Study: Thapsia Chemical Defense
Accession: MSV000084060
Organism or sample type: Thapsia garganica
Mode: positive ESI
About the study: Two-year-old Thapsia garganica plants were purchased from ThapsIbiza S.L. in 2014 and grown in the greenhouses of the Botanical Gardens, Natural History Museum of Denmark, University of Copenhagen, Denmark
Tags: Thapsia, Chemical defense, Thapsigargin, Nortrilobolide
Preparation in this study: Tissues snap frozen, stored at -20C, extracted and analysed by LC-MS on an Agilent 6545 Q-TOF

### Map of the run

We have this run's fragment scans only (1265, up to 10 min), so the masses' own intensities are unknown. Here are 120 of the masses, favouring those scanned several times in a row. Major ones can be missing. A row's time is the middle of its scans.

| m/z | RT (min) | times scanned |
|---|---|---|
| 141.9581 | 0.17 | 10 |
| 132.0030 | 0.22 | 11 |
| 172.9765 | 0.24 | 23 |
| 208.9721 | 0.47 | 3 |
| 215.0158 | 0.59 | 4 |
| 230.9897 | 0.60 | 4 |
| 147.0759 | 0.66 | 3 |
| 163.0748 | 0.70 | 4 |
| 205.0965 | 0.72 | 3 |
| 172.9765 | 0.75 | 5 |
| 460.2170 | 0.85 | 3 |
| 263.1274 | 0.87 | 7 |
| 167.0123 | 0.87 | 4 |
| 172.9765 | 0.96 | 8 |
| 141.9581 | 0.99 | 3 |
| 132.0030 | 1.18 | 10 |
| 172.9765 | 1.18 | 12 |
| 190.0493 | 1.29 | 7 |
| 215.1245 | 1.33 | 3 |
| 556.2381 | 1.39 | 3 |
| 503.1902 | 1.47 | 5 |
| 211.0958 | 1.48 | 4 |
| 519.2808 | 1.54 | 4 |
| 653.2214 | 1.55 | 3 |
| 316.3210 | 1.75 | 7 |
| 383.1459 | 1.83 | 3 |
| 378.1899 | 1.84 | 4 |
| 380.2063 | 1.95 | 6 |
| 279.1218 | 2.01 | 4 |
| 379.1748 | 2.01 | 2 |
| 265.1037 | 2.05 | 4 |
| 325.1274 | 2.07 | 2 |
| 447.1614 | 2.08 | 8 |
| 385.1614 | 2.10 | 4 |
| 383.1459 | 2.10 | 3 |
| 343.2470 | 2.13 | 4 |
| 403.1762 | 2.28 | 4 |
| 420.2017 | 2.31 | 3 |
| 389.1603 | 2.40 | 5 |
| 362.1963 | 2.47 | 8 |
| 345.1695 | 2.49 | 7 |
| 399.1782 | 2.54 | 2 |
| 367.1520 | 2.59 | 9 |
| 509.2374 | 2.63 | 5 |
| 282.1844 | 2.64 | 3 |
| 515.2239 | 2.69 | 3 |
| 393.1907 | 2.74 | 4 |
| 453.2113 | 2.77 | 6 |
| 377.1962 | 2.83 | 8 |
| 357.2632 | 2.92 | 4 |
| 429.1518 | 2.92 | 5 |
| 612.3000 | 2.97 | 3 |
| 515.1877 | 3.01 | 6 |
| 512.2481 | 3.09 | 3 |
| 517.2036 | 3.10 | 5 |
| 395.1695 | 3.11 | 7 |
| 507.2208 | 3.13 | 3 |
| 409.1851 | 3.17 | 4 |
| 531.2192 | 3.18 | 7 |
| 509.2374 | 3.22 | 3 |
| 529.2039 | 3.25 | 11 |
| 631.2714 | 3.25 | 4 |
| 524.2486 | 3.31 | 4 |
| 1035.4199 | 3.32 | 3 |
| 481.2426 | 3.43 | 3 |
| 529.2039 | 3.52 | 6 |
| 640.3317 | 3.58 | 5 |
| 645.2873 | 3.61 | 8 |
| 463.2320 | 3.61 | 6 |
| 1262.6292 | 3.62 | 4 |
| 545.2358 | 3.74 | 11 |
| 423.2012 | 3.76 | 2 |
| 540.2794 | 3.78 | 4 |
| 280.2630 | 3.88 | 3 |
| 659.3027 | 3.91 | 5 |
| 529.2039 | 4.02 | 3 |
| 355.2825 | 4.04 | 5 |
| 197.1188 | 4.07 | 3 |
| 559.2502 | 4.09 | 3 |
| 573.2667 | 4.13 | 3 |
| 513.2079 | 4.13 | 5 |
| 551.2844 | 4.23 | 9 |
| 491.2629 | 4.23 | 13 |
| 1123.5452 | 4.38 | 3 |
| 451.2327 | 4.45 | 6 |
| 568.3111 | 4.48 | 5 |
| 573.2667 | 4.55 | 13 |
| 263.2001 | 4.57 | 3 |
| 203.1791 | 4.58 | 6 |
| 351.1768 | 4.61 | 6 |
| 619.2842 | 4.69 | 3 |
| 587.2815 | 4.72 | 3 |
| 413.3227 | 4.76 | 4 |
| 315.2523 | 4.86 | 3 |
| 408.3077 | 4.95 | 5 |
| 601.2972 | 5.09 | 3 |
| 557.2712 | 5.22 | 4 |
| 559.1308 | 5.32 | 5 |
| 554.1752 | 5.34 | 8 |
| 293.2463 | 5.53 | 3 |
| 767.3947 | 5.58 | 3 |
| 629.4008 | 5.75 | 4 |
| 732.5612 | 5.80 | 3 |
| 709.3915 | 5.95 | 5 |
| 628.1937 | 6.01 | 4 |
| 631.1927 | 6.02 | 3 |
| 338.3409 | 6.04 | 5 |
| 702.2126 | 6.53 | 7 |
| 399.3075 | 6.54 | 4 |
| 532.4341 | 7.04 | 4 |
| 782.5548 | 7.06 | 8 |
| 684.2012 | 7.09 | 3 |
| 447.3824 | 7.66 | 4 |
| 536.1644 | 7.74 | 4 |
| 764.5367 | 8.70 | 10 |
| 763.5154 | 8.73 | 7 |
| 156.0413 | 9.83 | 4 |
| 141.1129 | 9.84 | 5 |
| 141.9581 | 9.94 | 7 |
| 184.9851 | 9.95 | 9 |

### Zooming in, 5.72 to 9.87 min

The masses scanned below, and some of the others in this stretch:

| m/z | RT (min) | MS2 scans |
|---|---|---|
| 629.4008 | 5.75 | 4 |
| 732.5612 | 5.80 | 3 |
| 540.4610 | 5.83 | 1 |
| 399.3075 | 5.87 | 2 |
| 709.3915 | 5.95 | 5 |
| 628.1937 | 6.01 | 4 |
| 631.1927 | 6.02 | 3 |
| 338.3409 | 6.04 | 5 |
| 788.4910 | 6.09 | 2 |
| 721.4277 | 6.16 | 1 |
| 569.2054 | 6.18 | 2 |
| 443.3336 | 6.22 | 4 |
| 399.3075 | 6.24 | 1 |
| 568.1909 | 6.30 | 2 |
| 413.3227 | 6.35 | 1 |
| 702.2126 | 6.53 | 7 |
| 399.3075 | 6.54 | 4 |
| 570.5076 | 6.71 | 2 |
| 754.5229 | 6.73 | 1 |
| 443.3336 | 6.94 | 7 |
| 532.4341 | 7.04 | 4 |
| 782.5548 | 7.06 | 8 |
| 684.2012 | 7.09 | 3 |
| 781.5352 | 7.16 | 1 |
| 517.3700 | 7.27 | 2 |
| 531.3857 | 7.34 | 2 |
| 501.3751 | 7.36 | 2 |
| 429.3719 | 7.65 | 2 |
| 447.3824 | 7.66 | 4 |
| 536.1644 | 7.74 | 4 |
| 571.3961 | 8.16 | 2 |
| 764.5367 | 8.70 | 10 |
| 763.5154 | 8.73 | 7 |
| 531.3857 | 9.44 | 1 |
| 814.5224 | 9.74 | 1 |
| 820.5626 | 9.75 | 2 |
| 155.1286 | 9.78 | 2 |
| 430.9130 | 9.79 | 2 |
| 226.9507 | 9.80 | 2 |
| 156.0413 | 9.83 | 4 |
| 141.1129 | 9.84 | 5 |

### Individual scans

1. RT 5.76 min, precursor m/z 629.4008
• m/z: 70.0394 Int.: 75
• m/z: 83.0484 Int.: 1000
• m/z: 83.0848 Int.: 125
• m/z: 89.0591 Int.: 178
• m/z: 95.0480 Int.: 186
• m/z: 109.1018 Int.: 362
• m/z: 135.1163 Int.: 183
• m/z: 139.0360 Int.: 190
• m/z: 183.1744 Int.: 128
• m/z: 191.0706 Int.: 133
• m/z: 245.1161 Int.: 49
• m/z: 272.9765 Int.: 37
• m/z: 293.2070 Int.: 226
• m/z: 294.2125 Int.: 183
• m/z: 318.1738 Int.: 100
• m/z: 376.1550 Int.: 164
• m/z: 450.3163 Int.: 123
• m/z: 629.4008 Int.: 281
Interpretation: By mass alone: 135.1163 C10H15+, 109.1018 C8H13+, 89.0591 C4H9O2+, 83.0848 C6H11+. No formula scored well. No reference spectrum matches.

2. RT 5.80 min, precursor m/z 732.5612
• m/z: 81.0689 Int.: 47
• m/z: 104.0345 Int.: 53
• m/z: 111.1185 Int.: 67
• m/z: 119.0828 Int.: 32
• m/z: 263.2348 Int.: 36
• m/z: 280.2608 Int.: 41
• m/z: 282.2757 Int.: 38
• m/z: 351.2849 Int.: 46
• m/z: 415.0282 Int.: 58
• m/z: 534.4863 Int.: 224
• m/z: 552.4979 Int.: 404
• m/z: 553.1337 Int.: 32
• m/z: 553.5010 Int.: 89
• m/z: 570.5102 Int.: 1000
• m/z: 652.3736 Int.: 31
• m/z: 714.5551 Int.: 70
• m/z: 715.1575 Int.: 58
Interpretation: Ion C40H78NO10+, likely [M+H]+ of C40H77NO10; structure open. Likely class: Sphingolipids.
Peak formulas, by exact mass: 570.5102 = C34H68NO5+; 552.4979 = C34H66NO4+; 534.4863 = C34H64NO3+; 280.2608 = C18H34NO+; 104.0345 = C3H6NO3+; 81.0689 = C6H9+

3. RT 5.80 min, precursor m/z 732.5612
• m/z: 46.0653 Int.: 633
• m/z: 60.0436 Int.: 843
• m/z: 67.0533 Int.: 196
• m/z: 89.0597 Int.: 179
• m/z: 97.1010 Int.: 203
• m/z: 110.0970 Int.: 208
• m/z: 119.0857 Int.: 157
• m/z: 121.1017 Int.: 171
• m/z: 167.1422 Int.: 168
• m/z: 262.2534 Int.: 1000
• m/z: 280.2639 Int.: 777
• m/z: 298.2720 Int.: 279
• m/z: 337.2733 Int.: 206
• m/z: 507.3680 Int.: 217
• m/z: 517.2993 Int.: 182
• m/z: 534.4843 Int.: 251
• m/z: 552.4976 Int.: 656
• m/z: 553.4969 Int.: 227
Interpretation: Probably HexCer 34:1;O4, C40H77NO10, as [M+H]+.
Peak formulas, by exact mass: 553.4969 = C38H65O2+; 552.4976 = C34H66NO4+; 534.4843 = C34H64NO3+; 337.2733 = C21H37O3+; 298.2720 = C18H36NO2+; 280.2639 = C18H34NO+; 262.2534 = C18H32N+; 167.1422 = C11H19O+; 121.1017 = C9H13+; 119.0857 = C9H11+; 110.0970 = C7H12N+; 97.1010 = C7H13+; 67.0533 = C5H7+; 60.0436 = C2H6NO+; 46.0653 = C2H8N+

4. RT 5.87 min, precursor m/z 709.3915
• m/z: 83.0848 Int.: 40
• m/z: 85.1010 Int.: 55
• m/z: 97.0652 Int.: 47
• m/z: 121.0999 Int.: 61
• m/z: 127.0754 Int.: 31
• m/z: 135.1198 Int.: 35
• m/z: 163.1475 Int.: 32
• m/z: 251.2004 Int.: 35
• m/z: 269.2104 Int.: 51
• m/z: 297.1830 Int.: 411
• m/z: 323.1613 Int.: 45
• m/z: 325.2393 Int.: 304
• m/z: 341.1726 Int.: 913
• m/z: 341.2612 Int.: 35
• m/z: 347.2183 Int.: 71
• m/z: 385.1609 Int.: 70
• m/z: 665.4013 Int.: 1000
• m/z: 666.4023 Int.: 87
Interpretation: Losses from the precursor: CO2 to 665.4013. By mass alone: 85.1010 C6H13+. No formula scored well. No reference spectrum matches.

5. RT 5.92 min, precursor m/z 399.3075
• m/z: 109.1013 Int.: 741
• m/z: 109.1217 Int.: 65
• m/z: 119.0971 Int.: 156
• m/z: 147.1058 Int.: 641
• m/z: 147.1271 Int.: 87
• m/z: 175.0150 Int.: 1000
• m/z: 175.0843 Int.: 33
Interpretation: Tentative composition C21H44NaO5+. This scan alone may not settle the call.

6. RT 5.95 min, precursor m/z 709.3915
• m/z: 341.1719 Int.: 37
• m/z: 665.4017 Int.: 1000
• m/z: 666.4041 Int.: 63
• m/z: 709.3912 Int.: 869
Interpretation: Losses from the precursor: CO2 to 665.4017. Candidate ion formulas, none certain: C41H57O10+, score 0.13. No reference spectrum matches.

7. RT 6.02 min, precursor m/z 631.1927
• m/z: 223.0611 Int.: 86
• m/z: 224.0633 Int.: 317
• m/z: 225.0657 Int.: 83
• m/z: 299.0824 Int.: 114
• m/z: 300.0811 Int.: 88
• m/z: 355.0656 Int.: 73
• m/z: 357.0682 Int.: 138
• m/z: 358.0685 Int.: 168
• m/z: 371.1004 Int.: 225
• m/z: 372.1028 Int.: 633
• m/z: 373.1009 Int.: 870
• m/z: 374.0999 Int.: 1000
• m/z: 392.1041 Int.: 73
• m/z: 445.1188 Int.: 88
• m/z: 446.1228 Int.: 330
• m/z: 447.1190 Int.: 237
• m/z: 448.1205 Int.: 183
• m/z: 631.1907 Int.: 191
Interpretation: Reads as siloxane background ion. This scan alone may not settle the call.

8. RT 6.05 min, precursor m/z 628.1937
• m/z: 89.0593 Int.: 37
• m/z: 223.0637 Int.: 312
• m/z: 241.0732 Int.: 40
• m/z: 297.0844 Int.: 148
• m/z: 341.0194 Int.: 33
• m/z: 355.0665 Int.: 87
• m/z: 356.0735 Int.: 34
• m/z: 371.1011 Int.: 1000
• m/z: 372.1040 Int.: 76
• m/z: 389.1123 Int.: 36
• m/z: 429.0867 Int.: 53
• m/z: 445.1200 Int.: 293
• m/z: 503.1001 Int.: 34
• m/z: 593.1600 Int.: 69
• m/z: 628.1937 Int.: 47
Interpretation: Reads as siloxane background ion. This scan alone may not settle the call.

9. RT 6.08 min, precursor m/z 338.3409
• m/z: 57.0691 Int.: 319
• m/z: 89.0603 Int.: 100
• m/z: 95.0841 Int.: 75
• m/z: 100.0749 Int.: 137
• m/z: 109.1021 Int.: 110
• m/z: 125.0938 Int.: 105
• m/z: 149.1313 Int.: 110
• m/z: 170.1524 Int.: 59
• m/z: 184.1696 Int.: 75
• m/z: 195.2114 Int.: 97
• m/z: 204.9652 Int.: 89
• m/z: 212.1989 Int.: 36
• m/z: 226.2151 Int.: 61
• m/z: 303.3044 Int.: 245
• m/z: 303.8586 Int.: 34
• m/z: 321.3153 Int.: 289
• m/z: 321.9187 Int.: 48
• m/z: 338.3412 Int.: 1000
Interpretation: Tentatively the lipid FA 22:1 amide (C22H43NO, [M+H]+).
Peak formulas, by exact mass: 338.3412 = C22H44NO+ (precursor); 321.3153 = C22H41O+ loss of NH3; 303.3044 = C22H39+ loss of H2O + NH3; 226.2151 = C14H28NO+; 212.1989 = C13H26NO+; 184.1696 = C11H22NO+; 170.1524 = C10H20NO+; 149.1313 = C11H17+; 100.0749 = C5H10NO+; 95.0841 = C7H11+; 57.0691 = C4H9+

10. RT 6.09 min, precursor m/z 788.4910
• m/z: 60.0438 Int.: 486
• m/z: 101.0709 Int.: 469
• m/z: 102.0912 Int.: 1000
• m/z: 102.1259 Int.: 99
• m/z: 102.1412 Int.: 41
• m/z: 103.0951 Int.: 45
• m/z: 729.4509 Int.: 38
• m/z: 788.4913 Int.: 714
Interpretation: By mass alone: 101.0709 C4H9N2O+, 60.0438 C2H6NO+. No formula scored well. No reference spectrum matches.

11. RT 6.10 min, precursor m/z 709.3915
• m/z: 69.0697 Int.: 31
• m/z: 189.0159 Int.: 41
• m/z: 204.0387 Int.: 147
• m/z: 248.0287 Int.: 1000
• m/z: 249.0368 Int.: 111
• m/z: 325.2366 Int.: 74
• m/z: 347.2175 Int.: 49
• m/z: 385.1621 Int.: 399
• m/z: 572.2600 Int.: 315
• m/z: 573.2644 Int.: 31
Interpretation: Tentative composition C39H58NaO10+.
Peak formulas, by exact mass: 325.2366 = C19H33O4+; 204.0387 = C9H9NaO4+•

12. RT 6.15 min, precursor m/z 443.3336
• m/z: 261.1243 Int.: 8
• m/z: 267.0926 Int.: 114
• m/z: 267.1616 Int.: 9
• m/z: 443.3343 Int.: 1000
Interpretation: Tentative composition C23H48NaO6+. This scan alone may not settle the call.

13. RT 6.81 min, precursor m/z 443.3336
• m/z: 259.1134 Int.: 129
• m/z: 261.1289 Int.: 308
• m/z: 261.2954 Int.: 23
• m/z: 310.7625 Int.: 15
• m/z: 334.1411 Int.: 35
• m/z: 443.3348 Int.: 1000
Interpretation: The ion is C23H48NaO6+. Likely class: Organooxygen compounds.
Possible structures for C23H48O6 [M+Na]+ (probability): 2-[2-[2-[2-(2-tridecoxyethoxy)ethoxy]ethoxy]ethoxy]ethanol, CCCCCCCCCCCCCOCCOCCOCCOCCOCCO: 0.15; CCCCCCCCC(CCCC)OCCOCCOCCOCCOCCO: 0.08; CCCCCCCC(CCCCC)OCCOCCOCCOCCOCCO: 0.06; CC(C)CCCCCCCCCCOCCOCCOCCOCCOCCO: 0.05; CCCCCCCCCC(CCC)OCCOCCOCCOCCOCCO: 0.04; other: 0.62
Peak formulas, by exact mass: 443.3348 = C23H48NaO6+ (precursor); 261.1289 = C10H22NaO6+; 259.1134 = C10H20NaO6+

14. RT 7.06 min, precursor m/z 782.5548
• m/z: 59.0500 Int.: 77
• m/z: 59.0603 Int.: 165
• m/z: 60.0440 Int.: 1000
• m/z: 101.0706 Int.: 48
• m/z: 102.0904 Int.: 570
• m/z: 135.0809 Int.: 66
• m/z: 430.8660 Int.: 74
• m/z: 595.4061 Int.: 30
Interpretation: By mass alone: 135.0809 C9H11O+, 60.0440 C2H6NO+, 59.0603 C2H7N2+, 59.0500 C3H7O+. No formula scored well. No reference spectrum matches.

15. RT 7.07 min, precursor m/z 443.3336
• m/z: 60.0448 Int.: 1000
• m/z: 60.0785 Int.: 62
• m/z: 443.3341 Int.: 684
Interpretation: Tentative composition C23H48NaO6+. This scan alone may not settle the call. Some main peaks are unassigned, so the spectrum may be mixed.

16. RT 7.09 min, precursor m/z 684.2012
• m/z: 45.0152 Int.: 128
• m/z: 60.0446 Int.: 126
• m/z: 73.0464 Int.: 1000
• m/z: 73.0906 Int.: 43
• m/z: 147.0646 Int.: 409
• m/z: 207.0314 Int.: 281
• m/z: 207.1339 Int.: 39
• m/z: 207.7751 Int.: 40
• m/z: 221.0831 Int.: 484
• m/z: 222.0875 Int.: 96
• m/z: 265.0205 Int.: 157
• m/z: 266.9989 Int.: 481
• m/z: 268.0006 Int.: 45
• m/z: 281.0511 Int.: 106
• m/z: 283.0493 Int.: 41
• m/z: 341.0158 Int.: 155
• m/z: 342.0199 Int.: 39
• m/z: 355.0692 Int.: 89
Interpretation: Reads as siloxane background ion.

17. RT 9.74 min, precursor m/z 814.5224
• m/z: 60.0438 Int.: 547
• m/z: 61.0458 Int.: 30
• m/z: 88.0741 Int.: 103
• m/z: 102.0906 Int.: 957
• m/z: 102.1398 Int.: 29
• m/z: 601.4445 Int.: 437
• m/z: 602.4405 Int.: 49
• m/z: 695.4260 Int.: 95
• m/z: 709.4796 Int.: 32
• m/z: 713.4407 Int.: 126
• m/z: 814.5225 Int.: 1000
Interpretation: By mass alone: 88.0741 C4H10NO+, 60.0438 C2H6NO+. No formula scored well. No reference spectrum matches.

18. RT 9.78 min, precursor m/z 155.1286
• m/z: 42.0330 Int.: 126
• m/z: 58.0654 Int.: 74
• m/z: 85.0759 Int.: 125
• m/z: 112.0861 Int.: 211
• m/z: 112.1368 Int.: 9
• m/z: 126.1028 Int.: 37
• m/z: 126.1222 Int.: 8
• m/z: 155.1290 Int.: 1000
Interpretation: Ion C7H15N4+, likely [M+H]+ of C7H14N4; structure open.
Possible structures for C7H14N4 [M+H]+ (probability): 1,3,6,8-tetrazatricyclo[4.3.1.13,8]undecane, C1CN2CN3CN1CN(C2)C3: 0.26; 2-methyl-1,3,5,7-tetrazatricyclo[3.3.1.13,7]decane, CC1N2CN3CN(C2)CN1C3: 0.09; CN1CN2CC(=N)CN(C1)C2 (in silico): 0.04; other: 0.61
Peak formulas, by exact mass: 155.1290 = C7H15N4+ (precursor); 126.1028 = C6H12N3+ loss of CH3N; 112.0861 = C5H10N3+ loss of C2H5N; 85.0759 = C4H9N2+ loss of C3H6N2; 58.0654 = C3H8N+ loss of C4H7N3; 42.0330 = C2H4N+

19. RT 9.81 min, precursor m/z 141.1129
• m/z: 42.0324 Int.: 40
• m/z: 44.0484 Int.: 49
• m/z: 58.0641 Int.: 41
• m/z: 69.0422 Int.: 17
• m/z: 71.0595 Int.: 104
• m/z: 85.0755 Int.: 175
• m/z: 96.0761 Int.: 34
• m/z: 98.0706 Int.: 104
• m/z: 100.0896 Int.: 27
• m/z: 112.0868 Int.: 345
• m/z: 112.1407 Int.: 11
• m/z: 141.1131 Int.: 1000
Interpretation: [M+H]+, C6H12N4, C1N2CN3CN1CN(C2)C3, Methenamine [level 2]. (Organoheterocyclic compounds > Triazinanes).
Peak formulas, by exact mass: 141.1131 = C6H13N4+ (precursor); 112.0868 = C5H10N3+ loss of CH3N; 98.0706 = C4H8N3+ loss of C2H5N; 85.0755 = C4H9N2+ loss of C2H4N2; 71.0595 = C3H7N2+ loss of C3H6N2; 58.0641 = C3H8N+ loss of C3H5N3; 44.0484 = C2H6N+ loss of C4H7N3

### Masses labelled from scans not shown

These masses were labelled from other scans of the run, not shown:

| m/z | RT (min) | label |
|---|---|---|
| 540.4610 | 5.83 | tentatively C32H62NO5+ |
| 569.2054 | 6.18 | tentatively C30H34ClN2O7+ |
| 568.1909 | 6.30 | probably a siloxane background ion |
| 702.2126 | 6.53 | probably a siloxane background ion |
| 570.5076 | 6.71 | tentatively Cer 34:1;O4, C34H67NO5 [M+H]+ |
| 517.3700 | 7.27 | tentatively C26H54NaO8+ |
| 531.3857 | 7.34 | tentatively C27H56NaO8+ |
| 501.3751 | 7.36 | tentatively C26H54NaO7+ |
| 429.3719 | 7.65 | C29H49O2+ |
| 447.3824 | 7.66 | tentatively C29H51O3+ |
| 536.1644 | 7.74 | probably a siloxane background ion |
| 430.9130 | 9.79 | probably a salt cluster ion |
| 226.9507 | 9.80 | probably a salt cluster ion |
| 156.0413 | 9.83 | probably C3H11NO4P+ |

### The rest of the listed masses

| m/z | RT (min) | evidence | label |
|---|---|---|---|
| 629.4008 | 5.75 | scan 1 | unassigned |
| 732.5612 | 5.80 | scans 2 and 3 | likely HexCer 34:1;O4, C40H77NO10 [M+H]+ |
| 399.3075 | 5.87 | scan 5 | tentatively C21H44NaO5+ |
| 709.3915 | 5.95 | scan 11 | tentatively C39H58NaO10+ |
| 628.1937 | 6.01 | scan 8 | probably a siloxane background ion |
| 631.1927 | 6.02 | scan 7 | probably a siloxane background ion |
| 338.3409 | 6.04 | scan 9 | tentatively FA 22:1 amide, C22H43NO [M+H]+, usually a lab contaminant |
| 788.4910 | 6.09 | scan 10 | unassigned |
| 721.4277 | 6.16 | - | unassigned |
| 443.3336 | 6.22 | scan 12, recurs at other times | tentatively C23H48NaO6+ (perhaps background, or a peak's tail) |
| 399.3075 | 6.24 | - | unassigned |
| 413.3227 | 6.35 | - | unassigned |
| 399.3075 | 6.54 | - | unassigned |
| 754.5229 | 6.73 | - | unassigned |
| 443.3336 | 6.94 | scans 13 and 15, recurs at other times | C23H48NaO6+ (perhaps background, or a peak's tail) |
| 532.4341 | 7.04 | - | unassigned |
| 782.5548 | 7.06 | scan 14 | unassigned |
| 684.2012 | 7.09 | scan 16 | probably a siloxane background ion |
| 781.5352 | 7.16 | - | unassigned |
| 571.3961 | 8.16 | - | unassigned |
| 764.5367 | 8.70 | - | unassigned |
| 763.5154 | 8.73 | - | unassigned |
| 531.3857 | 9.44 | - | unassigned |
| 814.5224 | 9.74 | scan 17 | unassigned |
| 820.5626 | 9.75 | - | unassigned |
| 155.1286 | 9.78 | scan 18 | probably C7H14N4 [M+H]+ |
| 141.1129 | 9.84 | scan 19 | putatively Methenamine, C6H12N4 [M+H]+, usually a lab contaminant |